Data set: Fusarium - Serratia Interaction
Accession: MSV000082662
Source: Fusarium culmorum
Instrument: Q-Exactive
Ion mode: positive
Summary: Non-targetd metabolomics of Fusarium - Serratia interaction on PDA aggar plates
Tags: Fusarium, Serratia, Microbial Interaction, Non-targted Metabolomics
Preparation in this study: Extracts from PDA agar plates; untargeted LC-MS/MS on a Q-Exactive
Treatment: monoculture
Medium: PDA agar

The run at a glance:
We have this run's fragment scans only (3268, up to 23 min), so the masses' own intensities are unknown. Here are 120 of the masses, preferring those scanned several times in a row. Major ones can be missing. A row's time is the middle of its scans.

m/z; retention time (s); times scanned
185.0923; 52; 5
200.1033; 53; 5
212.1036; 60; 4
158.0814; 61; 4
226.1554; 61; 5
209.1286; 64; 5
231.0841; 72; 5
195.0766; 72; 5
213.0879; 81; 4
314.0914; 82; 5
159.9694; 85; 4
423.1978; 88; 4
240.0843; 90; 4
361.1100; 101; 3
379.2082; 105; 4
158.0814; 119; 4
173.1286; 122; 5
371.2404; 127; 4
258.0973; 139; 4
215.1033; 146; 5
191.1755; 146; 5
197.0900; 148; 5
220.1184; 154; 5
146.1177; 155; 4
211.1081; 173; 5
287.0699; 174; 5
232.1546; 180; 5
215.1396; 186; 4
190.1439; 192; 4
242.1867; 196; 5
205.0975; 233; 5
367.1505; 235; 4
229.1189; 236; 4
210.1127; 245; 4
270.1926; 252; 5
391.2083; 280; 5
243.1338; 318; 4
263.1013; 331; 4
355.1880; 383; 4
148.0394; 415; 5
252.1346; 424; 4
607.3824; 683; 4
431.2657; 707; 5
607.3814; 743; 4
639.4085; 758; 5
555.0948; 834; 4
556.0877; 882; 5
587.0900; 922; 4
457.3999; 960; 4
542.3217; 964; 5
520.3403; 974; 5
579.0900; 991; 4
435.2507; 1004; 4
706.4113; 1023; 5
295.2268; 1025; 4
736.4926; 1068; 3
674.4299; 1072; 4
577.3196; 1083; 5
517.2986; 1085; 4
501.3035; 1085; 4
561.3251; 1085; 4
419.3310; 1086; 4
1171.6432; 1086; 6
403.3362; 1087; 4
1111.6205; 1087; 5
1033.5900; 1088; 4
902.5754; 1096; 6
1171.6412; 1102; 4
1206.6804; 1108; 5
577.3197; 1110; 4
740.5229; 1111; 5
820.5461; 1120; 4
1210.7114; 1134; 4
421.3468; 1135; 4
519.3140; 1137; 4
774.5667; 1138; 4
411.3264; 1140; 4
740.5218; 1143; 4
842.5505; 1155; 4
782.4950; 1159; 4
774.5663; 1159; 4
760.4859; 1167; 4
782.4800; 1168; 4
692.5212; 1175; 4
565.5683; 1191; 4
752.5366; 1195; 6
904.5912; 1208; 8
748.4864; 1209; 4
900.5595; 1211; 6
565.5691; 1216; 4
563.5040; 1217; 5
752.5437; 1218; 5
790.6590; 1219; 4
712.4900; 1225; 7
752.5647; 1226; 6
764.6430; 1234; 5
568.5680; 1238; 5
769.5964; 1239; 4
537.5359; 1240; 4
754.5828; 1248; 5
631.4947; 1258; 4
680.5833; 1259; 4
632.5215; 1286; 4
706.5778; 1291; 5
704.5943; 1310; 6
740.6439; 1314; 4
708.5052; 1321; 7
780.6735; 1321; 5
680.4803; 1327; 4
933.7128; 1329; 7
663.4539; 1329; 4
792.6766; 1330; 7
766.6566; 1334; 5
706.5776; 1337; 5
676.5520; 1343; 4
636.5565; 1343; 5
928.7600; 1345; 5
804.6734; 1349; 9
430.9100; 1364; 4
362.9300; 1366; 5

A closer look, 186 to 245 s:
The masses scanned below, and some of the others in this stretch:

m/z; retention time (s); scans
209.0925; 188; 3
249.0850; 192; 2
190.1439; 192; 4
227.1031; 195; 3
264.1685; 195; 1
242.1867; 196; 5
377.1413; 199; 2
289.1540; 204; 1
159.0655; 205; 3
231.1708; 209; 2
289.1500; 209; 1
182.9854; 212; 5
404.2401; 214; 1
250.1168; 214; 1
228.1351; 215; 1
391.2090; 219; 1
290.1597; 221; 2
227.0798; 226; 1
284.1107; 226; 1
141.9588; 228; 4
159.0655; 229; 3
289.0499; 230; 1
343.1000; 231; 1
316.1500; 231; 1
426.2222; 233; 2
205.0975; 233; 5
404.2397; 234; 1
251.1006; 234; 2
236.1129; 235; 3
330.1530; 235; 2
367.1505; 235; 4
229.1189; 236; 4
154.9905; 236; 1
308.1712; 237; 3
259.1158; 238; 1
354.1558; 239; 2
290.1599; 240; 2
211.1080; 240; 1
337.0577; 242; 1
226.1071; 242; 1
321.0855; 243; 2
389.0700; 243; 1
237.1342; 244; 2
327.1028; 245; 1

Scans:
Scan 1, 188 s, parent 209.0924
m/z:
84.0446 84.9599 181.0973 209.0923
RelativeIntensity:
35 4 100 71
[M+H-H2O]+ of C10H14N2O4; a weak lead is Cyclo(Pro-Glu), O=C(O)CCC1NC(=O)C2CCCN2C1=O or something close to it. Likely class: Carboxylic acids and derivatives.
Peak assignments:
  209.0923 C10H13N2O3+ precursor
  181.0973 C9H13N2O2+ loss of CO
  84.0446 C4H6NO+

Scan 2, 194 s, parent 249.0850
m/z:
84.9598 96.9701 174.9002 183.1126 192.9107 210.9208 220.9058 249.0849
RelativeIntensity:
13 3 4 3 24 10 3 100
The ion is C10H14N2NaO4+. This ion alone may not settle the call.

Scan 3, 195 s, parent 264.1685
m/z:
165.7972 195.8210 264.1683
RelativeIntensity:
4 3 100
The ion is C12H23N3NaO2+. This ion alone may not settle the call.

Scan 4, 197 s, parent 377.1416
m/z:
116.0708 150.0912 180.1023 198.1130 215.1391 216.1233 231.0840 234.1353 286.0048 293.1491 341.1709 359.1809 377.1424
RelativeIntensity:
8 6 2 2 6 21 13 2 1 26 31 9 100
Precursor loses C6H10O4 to 231.0840. Low-mass fragments fit 116.0708 C5H10NO2+. No confident formula. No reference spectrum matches.

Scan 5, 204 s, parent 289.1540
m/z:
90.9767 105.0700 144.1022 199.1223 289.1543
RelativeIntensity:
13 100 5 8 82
Low-mass fragments fit 144.1022 C7H14NO2+, 105.0700 C8H9+. Tentative formulas, best first: C16H21N2O3+ 0.42; C12H27NaO4P+ 0.10. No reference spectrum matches.

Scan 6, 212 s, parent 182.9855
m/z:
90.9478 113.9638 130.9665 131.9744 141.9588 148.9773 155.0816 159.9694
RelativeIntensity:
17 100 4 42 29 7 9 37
Probably not a sample metabolite as such: iron adduct ion, FeC5H7N2O2+.

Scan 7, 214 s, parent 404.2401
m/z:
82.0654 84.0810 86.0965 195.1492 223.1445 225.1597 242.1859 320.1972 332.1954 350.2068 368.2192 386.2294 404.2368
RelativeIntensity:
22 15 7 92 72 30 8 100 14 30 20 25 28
C18H34N3O7+; most likely C18H33N3O7 as [M+H]+. No structure assigned. Likely class: Carboxylic acids and derivatives.
Peak assignments:
  404.2368 C18H34N3O7+ precursor
  386.2294 C18H32N3O6+ loss of H2O
  368.2192 C18H30N3O5+ loss of 2 H2O
  350.2068 C18H28N3O4+ loss of 3 H2O
  332.1954 C18H26N3O3+
  320.1972 C17H26N3O3+
  242.1859 C12H24N3O2+
  225.1597 C12H21N2O2+
  223.1445 C12H19N2O2+
  195.1492 C11H19N2O+
  86.0965 C5H12N+
  84.0810 C5H10N+
  82.0654 C5H8N+

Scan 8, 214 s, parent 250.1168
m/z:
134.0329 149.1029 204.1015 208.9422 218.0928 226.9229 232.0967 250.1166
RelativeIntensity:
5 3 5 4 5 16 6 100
The ion is C10H17N3NaO3+. This ion alone may not settle the call.

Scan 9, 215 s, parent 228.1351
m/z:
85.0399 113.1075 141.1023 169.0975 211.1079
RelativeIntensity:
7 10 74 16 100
C10H18N3O3+; most likely C10H17N3O3 as [M+H]+. No structure assigned. Likely class: Carboxylic acids and derivatives.
Peak assignments:
  211.1079 C10H15N2O3+ loss of NH3
  169.0975 C8H13N2O2+ loss of C2H5NO
  141.1023 C7H13N2O+ loss of C3H5NO2
  113.1075 C6H13N2+
  85.0399 C3H5N2O+
Chance of each structure for C10H17N3O3 [M+H]+:
  Cordycedipeptide A, CCC(C)C1NC(=O)C(CC(N)=O)NC1=O, p=0.39
  CC(C)CC1NC(=O)C(CC(N)=O)NC1=O, p=0.20
  not listed, p=0.41

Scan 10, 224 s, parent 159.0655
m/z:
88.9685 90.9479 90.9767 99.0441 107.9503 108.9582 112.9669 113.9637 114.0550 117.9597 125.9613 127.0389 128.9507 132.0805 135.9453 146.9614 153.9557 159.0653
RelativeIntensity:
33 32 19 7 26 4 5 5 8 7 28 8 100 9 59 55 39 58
Likely inorganic or metal-containing ion.

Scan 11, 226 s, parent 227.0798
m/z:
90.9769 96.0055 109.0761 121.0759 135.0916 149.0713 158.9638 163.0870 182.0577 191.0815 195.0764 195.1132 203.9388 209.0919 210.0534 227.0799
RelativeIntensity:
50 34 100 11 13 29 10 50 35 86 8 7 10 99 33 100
[M+Na]+ of C11H12N2O2; a weak lead is Tryptophan, NC(Cc1c[nH]c2ccccc12)C(=O)O or something close to it. Likely class: Indoles and derivatives.
Peak assignments:
  227.0799 C11H12N2NaO2+ precursor
  210.0534 C11H9NNaO2+ loss of NH3
  191.0815 C10H11N2O2+ loss of CHNa
  182.0577 C10H9NNaO+ loss of CH3NO
  163.0870 C9H11N2O+ loss of C2HNaO
  149.0713 C8H9N2O+ loss of C3H3NaO
  135.0916 C8H11N2+ loss of C3HNaO2
  121.0759 C7H9N2+
  109.0761 C6H9N2+
  96.0055 C2H3NNaO2+
Chance of each structure for C11H12N2O2 [M+Na]+:
  Tryptophan, NC(Cc1c[nH]c2ccccc12)C(=O)O, p=0.46
  Isotryptophan, NC(Cc1cc2ccccc2[nH]1)C(=O)O, p=0.04
  not listed, p=0.50

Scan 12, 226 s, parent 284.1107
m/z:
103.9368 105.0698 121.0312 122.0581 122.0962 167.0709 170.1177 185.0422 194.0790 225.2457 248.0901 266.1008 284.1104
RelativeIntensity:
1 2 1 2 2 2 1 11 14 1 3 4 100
Tentative composition C11H19NNaO6+.
Peak assignments:
  284.1104 C11H19NNaO6+ precursor
  266.1008 C11H17NNaO5+ loss of H2O
  194.0790 C8H13NNaO3+ loss of C3H6O3
  185.0422 C6H10NaO5+ loss of C5H9NO
  170.1177 C9H16NO2+
  167.0709 C9H11O3+
  122.0962 C8H12N+
  122.0581 C5H9NNaO+
  105.0698 C8H9+

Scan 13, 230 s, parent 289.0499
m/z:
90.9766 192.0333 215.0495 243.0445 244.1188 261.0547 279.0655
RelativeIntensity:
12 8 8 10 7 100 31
Precursor loses CO to 261.0547, CH2O2 to 243.0445. No confident formula. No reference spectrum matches.

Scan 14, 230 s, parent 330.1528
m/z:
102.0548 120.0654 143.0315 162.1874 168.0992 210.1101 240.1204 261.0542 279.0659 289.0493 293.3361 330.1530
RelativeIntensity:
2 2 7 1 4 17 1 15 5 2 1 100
C13H25NNaO7+; most likely C13H25NO7 as [M+Na]+. No structure assigned. This scan alone may not settle the call.
Peak assignments:
  330.1530 C13H25NNaO7+ precursor
  240.1204 C10H19NNaO4+ loss of C3H6O3
  210.1101 C9H17NNaO3+
  168.0992 C7H15NNaO2+
  143.0315 C4H8NaO4+
  120.0654 C4H10NO3+
  102.0548 C4H8NO2+

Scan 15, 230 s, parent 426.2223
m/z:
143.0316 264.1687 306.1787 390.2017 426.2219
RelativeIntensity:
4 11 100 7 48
C18H33N3NaO7+; most likely C18H33N3O7 as [M+Na]+. No structure assigned. Likely class: Carboxylic acids and derivatives. This ion alone may not settle the call.
Peak assignments:
  426.2219 C18H33N3NaO7+ precursor
  306.1787 C14H25N3NaO3+
  264.1687 C12H23N3NaO2+
  143.0316 C4H8NaO4+

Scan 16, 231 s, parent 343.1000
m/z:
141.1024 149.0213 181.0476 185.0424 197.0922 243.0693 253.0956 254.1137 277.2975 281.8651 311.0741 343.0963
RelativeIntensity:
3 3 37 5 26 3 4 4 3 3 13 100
Precursor loses CH4O to 311.0741, C6H10O5 to 181.0476. Low-mass fragments fit 141.1024 C7H13N2O+. No confident formula. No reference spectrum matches.

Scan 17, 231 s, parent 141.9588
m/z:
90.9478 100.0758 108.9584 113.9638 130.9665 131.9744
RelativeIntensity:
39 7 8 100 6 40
Likely inorganic or metal-containing ion.

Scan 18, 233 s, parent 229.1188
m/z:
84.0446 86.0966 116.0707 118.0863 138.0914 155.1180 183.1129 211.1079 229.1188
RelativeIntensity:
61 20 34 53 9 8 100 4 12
[M+H]+ of C10H16N2O4. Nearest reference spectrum Pyroglutamylvaline, CC(C)C(NC(=O)C1CCC(=O)N1)C(=O)O; the fit is partial, so an isomer is as likely.
Peak assignments:
  229.1188 C10H17N2O4+ precursor
  211.1079 C10H15N2O3+ loss of H2O
  183.1129 C9H15N2O2+ loss of CH2O2
  155.1180 C8H15N2O+ loss of C2H2O3
  138.0914 C8H12NO+ loss of C2H5NO3
  118.0863 C5H12NO2+
  116.0707 C5H10NO2+
  86.0966 C5H12N+
  84.0446 C4H6NO+

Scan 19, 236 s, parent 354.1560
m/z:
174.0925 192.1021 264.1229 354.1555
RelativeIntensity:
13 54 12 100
C17H24NO7+; most likely C17H23NO7 as [M+H]+. No structure assigned.
Peak assignments:
  354.1555 C17H24NO7+ precursor
  264.1229 C14H18NO4+ loss of C3H6O3
  192.1021 C11H14NO2+

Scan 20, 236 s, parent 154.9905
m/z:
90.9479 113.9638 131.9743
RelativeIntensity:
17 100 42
Likely inorganic or metal-containing ion.

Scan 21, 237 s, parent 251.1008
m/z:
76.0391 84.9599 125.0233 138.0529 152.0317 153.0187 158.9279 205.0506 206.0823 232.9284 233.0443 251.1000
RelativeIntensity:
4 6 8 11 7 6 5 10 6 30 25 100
Appears at about the same time as scan 18, and the two masses fit one molecule, C10H16N2O4, as [M+H]+ there and [M+Na]+ here. The ion is then C10H16N2NaO4+.

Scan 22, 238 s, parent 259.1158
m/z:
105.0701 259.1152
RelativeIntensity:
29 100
Tentative composition C16H19OS+. This scan alone may not settle the call.
Peak assignments:
  259.1152 C16H19OS+ precursor
  105.0701 C8H9+
Chance of each structure for C16H18OS [M+H]+:
  1-methyl-4-[(4-methylphenyl)methylsulfinylmethyl]benzene, Cc1ccc(CS(=O)Cc2ccc(C)cc2)cc1, p=0.09
  1-methyl-3-[(3-methylphenyl)methylsulfinylmethyl]benzene, Cc1cccc(CS(=O)Cc2cccc(C)c2)c1, p=0.04
  not listed, p=0.87

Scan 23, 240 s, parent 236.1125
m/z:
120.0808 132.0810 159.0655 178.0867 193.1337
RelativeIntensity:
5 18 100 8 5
Likely triacetin, CC(=O)OCC(COC(C)=O)OC(C)=O (C9H14O6, [M+NH4]+). This scan alone may not settle the call.
Peak assignments:
  159.0655 C7H11O4+ loss of C2H7NO2
Chance of each structure for C9H14O6 [M+NH4]+:
  triacetin, CC(=O)OCC(COC(C)=O)OC(C)=O, p=0.81
  1,1-diacetyloxypropan-2-yl acetate, CC(=O)OC(C)C(OC(C)=O)OC(C)=O, p=0.04
  not listed, p=0.15

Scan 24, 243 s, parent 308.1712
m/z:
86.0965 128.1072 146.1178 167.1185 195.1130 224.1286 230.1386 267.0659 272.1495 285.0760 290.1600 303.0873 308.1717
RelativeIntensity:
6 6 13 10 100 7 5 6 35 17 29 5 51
This mass peaks at the same time as that of scan 14, and together they fit one molecule, C13H25NO7, as [M+Na]+ there and [M+H]+ here. That would make the ion C13H26NO7+.

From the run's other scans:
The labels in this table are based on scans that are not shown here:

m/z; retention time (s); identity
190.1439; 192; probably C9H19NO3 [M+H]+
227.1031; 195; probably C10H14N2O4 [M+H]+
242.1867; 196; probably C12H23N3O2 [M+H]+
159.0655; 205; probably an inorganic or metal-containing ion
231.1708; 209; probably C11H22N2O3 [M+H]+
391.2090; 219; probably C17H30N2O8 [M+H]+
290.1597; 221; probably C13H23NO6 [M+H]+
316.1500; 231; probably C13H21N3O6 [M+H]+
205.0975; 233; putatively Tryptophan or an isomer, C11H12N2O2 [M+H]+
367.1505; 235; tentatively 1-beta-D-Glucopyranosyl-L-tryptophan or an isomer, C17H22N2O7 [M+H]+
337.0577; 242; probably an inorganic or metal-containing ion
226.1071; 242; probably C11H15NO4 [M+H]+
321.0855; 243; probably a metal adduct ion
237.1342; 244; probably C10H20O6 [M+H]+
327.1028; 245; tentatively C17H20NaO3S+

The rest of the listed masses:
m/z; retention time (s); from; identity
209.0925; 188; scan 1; tentatively Cyclo(Pro-Glu) or an isomer, C10H14N2O4 [M+H-H2O]+
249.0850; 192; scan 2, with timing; probably [M+Na]+ of the molecule that gives 227.1031 (C10H14N2O4)
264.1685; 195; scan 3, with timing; probably [M+Na]+ of the molecule that gives 242.1867 (C12H23N3O2)
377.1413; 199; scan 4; no label
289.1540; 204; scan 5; no label
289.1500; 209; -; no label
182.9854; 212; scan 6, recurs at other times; probably an iron adduct ion (perhaps background, or a peak's tail)
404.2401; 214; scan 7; probably C18H33N3O7 [M+H]+
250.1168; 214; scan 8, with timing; probably [M+Na]+ of the molecule that gives 228.1351 (C10H17N3O3)
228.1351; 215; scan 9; probably C10H17N3O3 [M+H]+
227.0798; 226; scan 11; tentatively Tryptophan or an isomer, C11H12N2O2 [M+Na]+
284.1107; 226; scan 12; tentatively C11H19NNaO6+
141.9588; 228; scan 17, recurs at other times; probably an inorganic or metal-containing ion (perhaps background, or a peak's tail)
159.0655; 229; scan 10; probably an inorganic or metal-containing ion
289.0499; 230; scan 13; no label
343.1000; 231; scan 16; no label
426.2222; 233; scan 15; probably C18H33N3O7 [M+Na]+
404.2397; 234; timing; probably [M+H]+ of the molecule that gives 426.2222 (C18H33N3O7)
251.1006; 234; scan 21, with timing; probably [M+Na]+ of the molecule that gives 229.1189 (tentatively Pyroglutamylvaline or an isomer)
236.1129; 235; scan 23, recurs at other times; likely triacetin, C9H14O6 [M+NH4]+ (perhaps background, or a peak's tail)
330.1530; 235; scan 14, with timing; probably [M+Na]+ of the molecule that gives 308.1712 (C13H25NO7)
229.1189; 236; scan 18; tentatively Pyroglutamylvaline or an isomer, C10H16N2O4 [M+H]+
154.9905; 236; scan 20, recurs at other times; probably an inorganic or metal-containing ion (perhaps background, or a peak's tail)
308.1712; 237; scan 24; probably C13H25NO7 [M+H]+
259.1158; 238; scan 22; tentatively C16H19OS+
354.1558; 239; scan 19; probably C17H23NO7 [M+H]+
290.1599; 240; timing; probably [M+H-H2O]+ of the molecule that gives 308.1712 (C13H25NO7)
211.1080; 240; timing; probably [M+H-H2O]+ of the molecule that gives 229.1189 (tentatively Pyroglutamylvaline or an isomer)
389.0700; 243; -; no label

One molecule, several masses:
- At 195 s, 2 masses probably come from one molecule, C10H14N2O4: 227.1031 [M+H]+ and 249.0850 [M+Na]+.
- At 196 s, 2 masses probably come from one molecule, C12H23N3O2: 242.1867 [M+H]+ and 264.1685 [M+Na]+.
- At 215 s, 2 masses probably come from one molecule, C10H17N3O3: 228.1351 [M+H]+ and 250.1168 [M+Na]+.
- At 233 s, 2 masses probably come from one molecule, C18H33N3O7: 426.2222 [M+Na]+ and 404.2397 [M+H]+.
- At 236 s, 3 masses probably come from one molecule, tentatively Pyroglutamylvaline or an isomer (C10H16N2O4): 229.1189 [M+H]+, 251.1006 [M+Na]+ and 211.1080 [M+H-H2O]+.
- At 237 s, 3 masses probably come from one molecule, C13H25NO7: 308.1712 [M+H]+, 330.1530 [M+Na]+ and 290.1599 [M+H-H2O]+.